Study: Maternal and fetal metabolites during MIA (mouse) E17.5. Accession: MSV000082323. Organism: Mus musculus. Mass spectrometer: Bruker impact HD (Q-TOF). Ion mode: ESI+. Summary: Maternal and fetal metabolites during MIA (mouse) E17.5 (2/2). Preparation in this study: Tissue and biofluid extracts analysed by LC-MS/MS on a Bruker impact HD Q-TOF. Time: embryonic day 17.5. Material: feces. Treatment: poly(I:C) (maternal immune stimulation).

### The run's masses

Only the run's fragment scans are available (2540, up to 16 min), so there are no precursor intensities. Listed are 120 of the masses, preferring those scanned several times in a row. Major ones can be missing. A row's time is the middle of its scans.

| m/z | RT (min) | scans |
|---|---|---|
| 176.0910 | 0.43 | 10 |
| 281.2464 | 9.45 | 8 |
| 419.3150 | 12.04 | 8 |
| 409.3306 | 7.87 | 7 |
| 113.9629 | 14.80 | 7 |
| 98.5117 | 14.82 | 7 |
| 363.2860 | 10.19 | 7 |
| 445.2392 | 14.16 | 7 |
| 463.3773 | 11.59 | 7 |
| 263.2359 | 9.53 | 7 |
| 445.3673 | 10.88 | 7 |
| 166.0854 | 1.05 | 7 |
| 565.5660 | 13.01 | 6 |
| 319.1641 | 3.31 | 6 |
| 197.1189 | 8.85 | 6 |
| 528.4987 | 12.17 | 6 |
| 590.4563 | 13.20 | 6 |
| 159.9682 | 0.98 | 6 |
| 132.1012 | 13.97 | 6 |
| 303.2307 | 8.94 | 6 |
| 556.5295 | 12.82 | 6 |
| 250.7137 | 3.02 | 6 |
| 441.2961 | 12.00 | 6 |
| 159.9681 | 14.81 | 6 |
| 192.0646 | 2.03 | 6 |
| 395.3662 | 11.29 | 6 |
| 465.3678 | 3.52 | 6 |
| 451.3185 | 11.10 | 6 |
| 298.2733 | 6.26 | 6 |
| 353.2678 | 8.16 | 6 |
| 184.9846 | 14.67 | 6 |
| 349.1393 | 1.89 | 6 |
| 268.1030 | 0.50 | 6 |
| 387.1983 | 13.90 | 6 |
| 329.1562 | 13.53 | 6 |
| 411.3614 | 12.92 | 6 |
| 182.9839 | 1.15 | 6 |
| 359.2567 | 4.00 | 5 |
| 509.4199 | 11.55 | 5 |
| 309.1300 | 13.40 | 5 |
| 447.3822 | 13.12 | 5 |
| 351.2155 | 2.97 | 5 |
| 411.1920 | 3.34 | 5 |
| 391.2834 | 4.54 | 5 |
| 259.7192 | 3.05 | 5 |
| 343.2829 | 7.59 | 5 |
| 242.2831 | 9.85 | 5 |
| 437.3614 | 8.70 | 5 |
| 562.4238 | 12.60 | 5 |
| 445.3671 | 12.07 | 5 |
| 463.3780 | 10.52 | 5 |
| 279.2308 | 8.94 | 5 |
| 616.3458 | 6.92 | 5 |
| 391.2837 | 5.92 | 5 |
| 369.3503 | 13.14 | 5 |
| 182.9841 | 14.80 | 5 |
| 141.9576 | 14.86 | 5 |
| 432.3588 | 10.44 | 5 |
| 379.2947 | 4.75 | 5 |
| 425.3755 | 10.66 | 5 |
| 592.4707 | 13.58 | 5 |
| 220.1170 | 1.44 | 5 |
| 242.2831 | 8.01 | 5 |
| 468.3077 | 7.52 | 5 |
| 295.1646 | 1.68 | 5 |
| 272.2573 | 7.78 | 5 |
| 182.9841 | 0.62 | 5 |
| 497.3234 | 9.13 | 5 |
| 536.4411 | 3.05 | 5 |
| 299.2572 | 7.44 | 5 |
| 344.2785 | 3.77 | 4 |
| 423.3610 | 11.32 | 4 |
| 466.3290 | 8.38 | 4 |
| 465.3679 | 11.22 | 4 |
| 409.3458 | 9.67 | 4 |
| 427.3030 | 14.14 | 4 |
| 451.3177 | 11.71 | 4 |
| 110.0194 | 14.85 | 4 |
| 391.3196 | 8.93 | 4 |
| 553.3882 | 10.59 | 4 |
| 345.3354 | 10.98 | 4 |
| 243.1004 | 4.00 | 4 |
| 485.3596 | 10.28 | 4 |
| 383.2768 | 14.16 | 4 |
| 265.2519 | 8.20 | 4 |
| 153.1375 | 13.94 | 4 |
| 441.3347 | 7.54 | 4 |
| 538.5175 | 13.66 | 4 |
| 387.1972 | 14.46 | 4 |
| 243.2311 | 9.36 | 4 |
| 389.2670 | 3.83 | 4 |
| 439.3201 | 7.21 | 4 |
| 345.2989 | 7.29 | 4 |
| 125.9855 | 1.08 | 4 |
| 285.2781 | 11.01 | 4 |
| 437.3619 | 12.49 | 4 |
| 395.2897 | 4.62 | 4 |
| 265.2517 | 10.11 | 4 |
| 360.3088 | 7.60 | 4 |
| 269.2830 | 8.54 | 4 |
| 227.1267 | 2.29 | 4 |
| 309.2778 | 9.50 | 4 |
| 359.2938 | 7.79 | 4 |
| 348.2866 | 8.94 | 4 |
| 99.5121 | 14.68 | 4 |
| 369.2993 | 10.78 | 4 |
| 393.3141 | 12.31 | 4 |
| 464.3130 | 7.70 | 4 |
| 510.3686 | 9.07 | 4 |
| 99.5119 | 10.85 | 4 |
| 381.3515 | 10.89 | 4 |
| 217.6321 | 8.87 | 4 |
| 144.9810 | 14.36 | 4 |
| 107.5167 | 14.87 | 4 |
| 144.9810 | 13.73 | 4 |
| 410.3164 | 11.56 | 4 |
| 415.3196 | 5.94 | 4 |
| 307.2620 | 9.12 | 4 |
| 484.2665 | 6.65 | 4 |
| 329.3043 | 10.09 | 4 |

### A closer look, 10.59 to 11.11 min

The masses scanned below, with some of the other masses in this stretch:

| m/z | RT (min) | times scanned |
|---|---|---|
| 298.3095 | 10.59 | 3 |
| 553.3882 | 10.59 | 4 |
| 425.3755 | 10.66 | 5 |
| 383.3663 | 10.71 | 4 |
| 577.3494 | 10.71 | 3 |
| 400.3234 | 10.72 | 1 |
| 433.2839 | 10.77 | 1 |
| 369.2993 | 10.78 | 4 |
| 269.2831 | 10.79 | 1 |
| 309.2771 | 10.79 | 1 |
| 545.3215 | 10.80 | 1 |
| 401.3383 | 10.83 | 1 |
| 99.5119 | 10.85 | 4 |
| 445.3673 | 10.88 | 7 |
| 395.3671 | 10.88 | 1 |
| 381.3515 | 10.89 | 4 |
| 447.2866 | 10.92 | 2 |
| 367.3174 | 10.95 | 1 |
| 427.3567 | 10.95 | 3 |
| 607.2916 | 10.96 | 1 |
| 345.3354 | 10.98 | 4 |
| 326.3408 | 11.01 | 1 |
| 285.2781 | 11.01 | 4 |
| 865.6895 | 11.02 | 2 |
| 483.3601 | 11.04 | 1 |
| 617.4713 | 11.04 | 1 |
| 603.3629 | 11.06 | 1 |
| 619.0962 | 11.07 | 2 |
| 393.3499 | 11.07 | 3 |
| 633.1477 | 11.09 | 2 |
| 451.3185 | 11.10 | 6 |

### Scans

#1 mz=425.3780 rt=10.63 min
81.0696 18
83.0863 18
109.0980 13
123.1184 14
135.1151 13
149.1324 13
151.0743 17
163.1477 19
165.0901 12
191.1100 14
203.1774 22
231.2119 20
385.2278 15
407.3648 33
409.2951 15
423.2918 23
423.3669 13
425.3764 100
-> Ion formula probably C30H49O+.

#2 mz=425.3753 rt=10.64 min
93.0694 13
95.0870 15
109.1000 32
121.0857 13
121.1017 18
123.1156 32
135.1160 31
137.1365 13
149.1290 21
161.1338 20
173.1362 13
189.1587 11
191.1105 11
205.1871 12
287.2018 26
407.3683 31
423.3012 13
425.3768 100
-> Composition C30H49O+; not identified further.

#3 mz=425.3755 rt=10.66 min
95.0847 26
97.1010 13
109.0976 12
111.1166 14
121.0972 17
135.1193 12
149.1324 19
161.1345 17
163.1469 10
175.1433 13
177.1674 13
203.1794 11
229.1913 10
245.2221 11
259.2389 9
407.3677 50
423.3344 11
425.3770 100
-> Composition C30H49O+; not identified further.

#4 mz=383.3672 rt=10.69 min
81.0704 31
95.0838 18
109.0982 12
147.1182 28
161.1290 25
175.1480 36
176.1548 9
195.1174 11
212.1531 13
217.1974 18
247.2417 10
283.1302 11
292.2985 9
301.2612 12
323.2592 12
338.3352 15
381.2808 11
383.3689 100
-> Fragments with one fitting formula: 81.0704 C6H9+.

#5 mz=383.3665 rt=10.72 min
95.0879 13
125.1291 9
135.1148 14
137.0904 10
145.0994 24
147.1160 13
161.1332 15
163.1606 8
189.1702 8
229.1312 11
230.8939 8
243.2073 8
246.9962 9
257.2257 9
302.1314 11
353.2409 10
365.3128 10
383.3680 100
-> Ion formula probably C28H47+.

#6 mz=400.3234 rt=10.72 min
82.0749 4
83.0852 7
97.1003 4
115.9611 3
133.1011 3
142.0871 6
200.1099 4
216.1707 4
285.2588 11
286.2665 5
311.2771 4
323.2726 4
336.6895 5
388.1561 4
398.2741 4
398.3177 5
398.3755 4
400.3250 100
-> Fragments with one fitting formula: 133.1011 C10H13+, 97.1003 C7H13+, 83.0852 C6H11+.

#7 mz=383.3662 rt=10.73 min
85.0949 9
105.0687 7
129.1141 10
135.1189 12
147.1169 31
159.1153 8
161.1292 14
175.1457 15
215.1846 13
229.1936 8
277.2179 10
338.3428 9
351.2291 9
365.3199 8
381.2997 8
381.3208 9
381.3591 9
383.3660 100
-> Ion formula probably C28H47+.

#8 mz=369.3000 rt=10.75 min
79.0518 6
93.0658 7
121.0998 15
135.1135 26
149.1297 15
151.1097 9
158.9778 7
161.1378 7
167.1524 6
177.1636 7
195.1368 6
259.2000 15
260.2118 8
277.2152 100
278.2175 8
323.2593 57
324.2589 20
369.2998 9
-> Ion formula probably C22H41O4+. This scan alone may not settle the call. Some main peaks are unassigned, so the spectrum may be mixed.

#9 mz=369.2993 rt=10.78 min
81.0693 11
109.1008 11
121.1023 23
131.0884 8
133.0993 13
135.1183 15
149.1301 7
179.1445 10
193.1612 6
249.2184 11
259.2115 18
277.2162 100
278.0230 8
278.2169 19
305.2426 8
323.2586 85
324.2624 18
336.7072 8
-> Ion formula probably C22H41O4+. This scan alone may not settle the call.

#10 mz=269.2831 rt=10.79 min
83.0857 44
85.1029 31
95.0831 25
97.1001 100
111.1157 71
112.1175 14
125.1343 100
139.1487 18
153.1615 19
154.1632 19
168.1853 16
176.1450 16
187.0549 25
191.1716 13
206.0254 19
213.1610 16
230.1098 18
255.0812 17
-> Tentatively the lipid FOH 18:1 (C18H36O, [M+H]+). Some main peaks are unassigned, so the spectrum may be mixed.

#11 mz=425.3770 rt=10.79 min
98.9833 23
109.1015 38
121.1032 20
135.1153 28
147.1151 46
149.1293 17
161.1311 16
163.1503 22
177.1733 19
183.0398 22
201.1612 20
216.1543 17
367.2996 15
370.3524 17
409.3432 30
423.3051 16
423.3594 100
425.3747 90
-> Composition C30H49O+; not identified further.

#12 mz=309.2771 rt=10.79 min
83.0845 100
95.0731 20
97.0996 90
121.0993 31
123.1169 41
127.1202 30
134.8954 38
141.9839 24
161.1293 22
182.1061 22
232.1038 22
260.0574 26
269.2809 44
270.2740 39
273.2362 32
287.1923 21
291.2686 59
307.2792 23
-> Composition C20H37O2+; not identified further. Some main peaks are unassigned, so the spectrum may be mixed.

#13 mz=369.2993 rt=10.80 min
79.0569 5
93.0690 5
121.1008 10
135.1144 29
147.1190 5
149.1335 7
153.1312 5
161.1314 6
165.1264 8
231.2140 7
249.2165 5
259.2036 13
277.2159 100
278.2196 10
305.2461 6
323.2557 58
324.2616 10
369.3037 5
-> Ion formula probably C22H41O4+. This scan alone may not settle the call. Some main peaks are unassigned, so the spectrum may be mixed.

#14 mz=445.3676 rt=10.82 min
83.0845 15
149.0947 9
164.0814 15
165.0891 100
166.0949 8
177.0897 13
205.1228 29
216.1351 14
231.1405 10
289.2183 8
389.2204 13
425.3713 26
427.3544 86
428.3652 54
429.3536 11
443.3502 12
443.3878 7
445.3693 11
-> Ion C29H49O3+, likely [M+H]+ of C29H48O3; structure open. Confidence 0.80. Likely class: Prenol lipids.
Chance of each structure for C29H48O3 [M+H]+:
  0.04 Cc1c(C)c2c(c(C)c1O)CC(=O)C(C)(CCCC(C)CCCC(C)CCCC(C)C)O2
  0.03 Cc1c(C)c2c(c(C)c1O)CCC(C)(CCCC(C)CCCC(C)CCCC(C)C=O)O2 (in silico)
  0.03 Cc1c(C)c2c(c(C)c1O)CCC(C)(CCCC(C)CCCC(C)CCCC1(C)CO1)O2 (in silico)
  0.90 something else
Peak formulas, by exact mass:
  83.0845 = C6H11+
  149.0947 = C10H13O+
  164.0814 = C10H12O2+•
  165.0891 = C10H13O2+
  177.0897 = C11H13O2+
  427.3544 = C29H47O2+
  428.3652 = C29H48O2+•
  445.3693 = precursor

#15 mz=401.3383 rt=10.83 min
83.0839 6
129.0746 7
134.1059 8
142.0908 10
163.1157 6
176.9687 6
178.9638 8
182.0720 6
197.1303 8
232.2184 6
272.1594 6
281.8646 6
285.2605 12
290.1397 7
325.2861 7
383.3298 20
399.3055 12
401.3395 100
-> Ion formula probably C27H45O2+. This scan alone may not settle the call.

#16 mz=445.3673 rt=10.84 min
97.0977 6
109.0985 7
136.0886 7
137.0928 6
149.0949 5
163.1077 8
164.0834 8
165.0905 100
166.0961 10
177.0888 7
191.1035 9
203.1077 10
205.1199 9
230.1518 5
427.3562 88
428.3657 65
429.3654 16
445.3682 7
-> Ion C29H49O3+, likely [M+H]+ of C29H48O3; structure open. Confidence 0.83. Likely class: Prenol lipids.
Chance of each structure for C29H48O3 [M+H]+:
  0.04 Cc1c(C)c2c(c(C)c1O)CC(=O)C(C)(CCCC(C)CCCC(C)CCCC(C)C)O2
  0.03 Cc1c(C)c2c(c(C)c1O)CCC(C)(CCCC(C)CCCC(C)CCCC(C)C=O)O2 (in silico)
  0.03 Cc1c(C)c2c(c(C)c1O)CCC(C)(CCCC(C)CCCC(C)CCCC1(C)CO1)O2 (in silico)
  0.90 something else
Peak formulas, by exact mass:
  149.0949 = C10H13O+
  165.0905 = C10H13O2+
  177.0888 = C11H13O2+
  205.1199 = C13H17O2+
  427.3562 = C29H47O2+
  445.3682 = precursor

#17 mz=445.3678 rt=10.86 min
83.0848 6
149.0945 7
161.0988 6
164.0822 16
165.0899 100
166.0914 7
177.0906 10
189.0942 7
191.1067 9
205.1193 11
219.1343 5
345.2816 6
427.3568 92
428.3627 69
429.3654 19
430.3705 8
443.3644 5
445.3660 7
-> Ion C29H49O3+, likely [M+H]+ of C29H48O3; structure open. Confidence 0.84. Likely class: Prenol lipids.
Chance of each structure for C29H48O3 [M+H]+:
  0.04 Cc1c(C)c2c(c(C)c1O)CC(=O)C(C)(CCCC(C)CCCC(C)CCCC(C)C)O2
  0.03 Cc1c(C)c2c(c(C)c1O)CCC(C)(CCCC(C)CCCC(C)CCCC(C)C=O)O2 (in silico)
  0.03 Cc1c(C)c2c(c(C)c1O)CCC(C)(CCCC(C)CCCC(C)CCCC1(C)CO1)O2 (in silico)
  0.90 something else
Peak formulas, by exact mass:
  83.0848 = C6H11+
  149.0945 = C10H13O+
  164.0822 = C10H12O2+•
  165.0899 = C10H13O2+
  177.0906 = C11H13O2+
  191.1067 = C12H15O2+
  427.3568 = C29H47O2+
  428.3627 = C29H48O2+•
  445.3660 = precursor

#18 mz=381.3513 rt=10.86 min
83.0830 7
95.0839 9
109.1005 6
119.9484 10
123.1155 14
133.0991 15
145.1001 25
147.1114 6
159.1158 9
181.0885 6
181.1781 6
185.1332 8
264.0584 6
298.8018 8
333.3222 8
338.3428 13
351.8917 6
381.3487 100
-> Fragments with one fitting formula: 159.1158 C12H15+, 147.1114 C6H15N2O2+, 145.1001 C11H13+, 123.1155 C9H15+, 109.1005 C8H13+.

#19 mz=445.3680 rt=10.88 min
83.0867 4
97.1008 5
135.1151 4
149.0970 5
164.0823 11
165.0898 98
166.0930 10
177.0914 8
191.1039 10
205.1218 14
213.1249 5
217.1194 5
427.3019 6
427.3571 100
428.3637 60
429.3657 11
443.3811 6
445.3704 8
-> Ion C29H49O3+, likely [M+H]+ of C29H48O3; structure open. Confidence 0.83. Likely class: Prenol lipids.
Chance of each structure for C29H48O3 [M+H]+:
  0.04 Cc1c(C)c2c(c(C)c1O)CC(=O)C(C)(CCCC(C)CCCC(C)CCCC(C)C)O2
  0.03 Cc1c(C)c2c(c(C)c1O)CCC(C)(CCCC(C)CCCC(C)CCCC(C)C=O)O2 (in silico)
  0.03 Cc1c(C)c2c(c(C)c1O)CCC(C)(CCCC(C)CCCC(C)CCCC1(C)CO1)O2 (in silico)
  0.90 something else
Peak formulas, by exact mass:
  97.1008 = C7H13+
  135.1151 = C10H15+
  164.0823 = C10H12O2+•
  165.0898 = C10H13O2+
  205.1218 = C13H17O2+
  213.1249 = C15H17O+
  427.3571 = C29H47O2+
  428.3637 = C29H48O2+•
  445.3704 = precursor

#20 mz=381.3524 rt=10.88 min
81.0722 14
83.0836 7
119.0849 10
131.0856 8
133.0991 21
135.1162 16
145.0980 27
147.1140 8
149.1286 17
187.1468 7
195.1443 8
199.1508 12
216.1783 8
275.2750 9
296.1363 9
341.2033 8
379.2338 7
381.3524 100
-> Fragments with one fitting formula: 135.1162 C10H15+, 131.0856 C10H11+, 119.0849 C9H11+.

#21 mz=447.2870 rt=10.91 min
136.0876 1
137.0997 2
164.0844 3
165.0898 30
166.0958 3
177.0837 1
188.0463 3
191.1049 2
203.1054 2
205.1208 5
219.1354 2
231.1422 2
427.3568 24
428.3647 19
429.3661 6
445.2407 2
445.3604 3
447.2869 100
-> Ion formula probably C28H40NaO3+.

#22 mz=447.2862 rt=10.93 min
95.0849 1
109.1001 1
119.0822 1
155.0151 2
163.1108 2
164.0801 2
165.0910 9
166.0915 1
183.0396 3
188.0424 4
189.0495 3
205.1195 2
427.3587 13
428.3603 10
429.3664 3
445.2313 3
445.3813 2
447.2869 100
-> Ion formula probably C28H40NaO3+. This scan alone may not settle the call.

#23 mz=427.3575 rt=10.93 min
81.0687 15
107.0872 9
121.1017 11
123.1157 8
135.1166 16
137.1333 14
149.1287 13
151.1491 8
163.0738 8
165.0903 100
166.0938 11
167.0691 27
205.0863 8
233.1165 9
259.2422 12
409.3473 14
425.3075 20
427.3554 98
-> Ion formula probably C29H47O2+. This scan alone may not settle the call. Confidence 0.89.
Chance of each structure for C29H46O2 [M+H]+:
  0.16 CC(C)=CCCC(C)C1CCC2C3=C(CCC21C)C1(C)CCC(O)C(C)(C=O)C1CC3
  0.09 CC(=O)OC1=CCC2(C)C(=C1)CCC1C2CCC2(C)C(C(C)CCCC(C)C)CCC12
  0.03 CC(C)=CCCC1=CCC(C2OCC3(CC=C(CCC=C(C)C)CC3C)CO2)C(C)C1
  0.72 something else
Peak formulas, by exact mass:
  81.0687 = C6H9+
  123.1157 = C9H15+
  135.1166 = C10H15+
  163.0738 = C10H11O2+
  165.0903 = C10H13O2+
  259.2422 = C19H31+
  427.3554 = precursor

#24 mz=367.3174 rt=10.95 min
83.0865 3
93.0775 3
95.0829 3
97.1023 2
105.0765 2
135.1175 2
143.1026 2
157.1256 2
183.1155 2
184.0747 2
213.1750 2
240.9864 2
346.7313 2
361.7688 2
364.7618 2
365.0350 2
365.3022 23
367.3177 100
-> Composition C21H44NaO3+; not identified further. Another ion of the same compound would help confirm this.

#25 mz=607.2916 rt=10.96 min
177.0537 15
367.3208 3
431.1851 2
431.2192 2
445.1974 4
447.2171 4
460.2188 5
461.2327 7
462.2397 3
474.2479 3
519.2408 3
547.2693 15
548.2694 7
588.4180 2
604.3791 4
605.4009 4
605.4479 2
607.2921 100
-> Losses from the precursor: C2H4O2 to 547.2693, C6H10O4 to 461.2327.

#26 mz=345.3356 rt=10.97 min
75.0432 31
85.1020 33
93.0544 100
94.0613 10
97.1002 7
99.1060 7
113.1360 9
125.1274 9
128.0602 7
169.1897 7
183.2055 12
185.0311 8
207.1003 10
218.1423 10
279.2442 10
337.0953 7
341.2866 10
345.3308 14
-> Likely the lipid MG O-18:0 (C21H44O3, [M+H]+). Confidence 0.88.
Peak formulas, by exact mass:
  75.0432 = C3H7O2+
  93.0544 = C3H9O3+
  97.1002 = C7H13+
  345.3308 = precursor

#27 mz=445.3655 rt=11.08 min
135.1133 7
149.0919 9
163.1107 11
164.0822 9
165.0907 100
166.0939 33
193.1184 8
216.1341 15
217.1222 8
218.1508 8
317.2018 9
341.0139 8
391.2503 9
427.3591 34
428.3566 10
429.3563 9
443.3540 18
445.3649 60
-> Ion C29H49O3+, likely [M+H]+ of C29H48O3; structure open. Confidence 0.71. Likely class: Prenol lipids.
Peak formulas, by exact mass:
  163.1107 = C11H15O+
  165.0907 = C10H13O2+
  217.1222 = C14H17O2+
  445.3649 = precursor

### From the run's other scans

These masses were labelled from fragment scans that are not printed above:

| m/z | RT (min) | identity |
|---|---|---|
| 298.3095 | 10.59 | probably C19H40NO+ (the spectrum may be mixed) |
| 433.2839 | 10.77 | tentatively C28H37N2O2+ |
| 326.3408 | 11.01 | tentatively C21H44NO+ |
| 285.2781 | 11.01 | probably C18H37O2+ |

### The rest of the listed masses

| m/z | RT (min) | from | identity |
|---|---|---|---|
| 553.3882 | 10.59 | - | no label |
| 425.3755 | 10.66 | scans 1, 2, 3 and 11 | tentatively C30H49O+ |
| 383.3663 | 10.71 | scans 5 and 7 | tentatively C28H47+ |
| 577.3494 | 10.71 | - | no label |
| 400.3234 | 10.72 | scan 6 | no label |
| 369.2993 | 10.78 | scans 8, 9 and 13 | tentatively C22H41O4+ (the spectrum may be mixed) |
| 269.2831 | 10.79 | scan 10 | tentatively FOH 18:1, C18H36O [M+H]+ (the spectrum may be mixed) |
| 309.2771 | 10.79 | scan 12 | probably C20H37O2+ (the spectrum may be mixed) |
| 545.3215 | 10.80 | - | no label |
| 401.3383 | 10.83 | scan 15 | tentatively C27H45O2+ |
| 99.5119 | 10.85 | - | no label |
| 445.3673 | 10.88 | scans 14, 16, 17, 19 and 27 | probably C29H48O3 [M+H]+ |
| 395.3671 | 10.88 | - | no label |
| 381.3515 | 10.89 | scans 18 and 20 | no label |
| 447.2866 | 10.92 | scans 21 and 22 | tentatively C28H40NaO3+ |
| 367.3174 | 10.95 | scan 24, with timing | probably [M+Na]+ of the molecule that gives 345.3354 (likely MG O-18:0) |
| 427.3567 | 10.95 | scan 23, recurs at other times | tentatively C29H47O2+ (perhaps background, or a peak's tail) |
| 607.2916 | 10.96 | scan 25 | no label |
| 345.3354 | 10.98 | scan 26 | likely MG O-18:0, C21H44O3 [M+H]+ |
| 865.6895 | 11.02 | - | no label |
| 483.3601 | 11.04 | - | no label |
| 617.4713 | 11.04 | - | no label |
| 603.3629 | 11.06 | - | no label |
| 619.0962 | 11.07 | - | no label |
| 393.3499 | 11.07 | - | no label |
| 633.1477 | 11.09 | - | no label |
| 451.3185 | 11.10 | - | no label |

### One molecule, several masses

- At 10.98 min, 2 masses probably come from one molecule, likely MG O-18:0 (C21H44O3): 345.3354 [M+H]+ and 367.3174 [M+Na]+.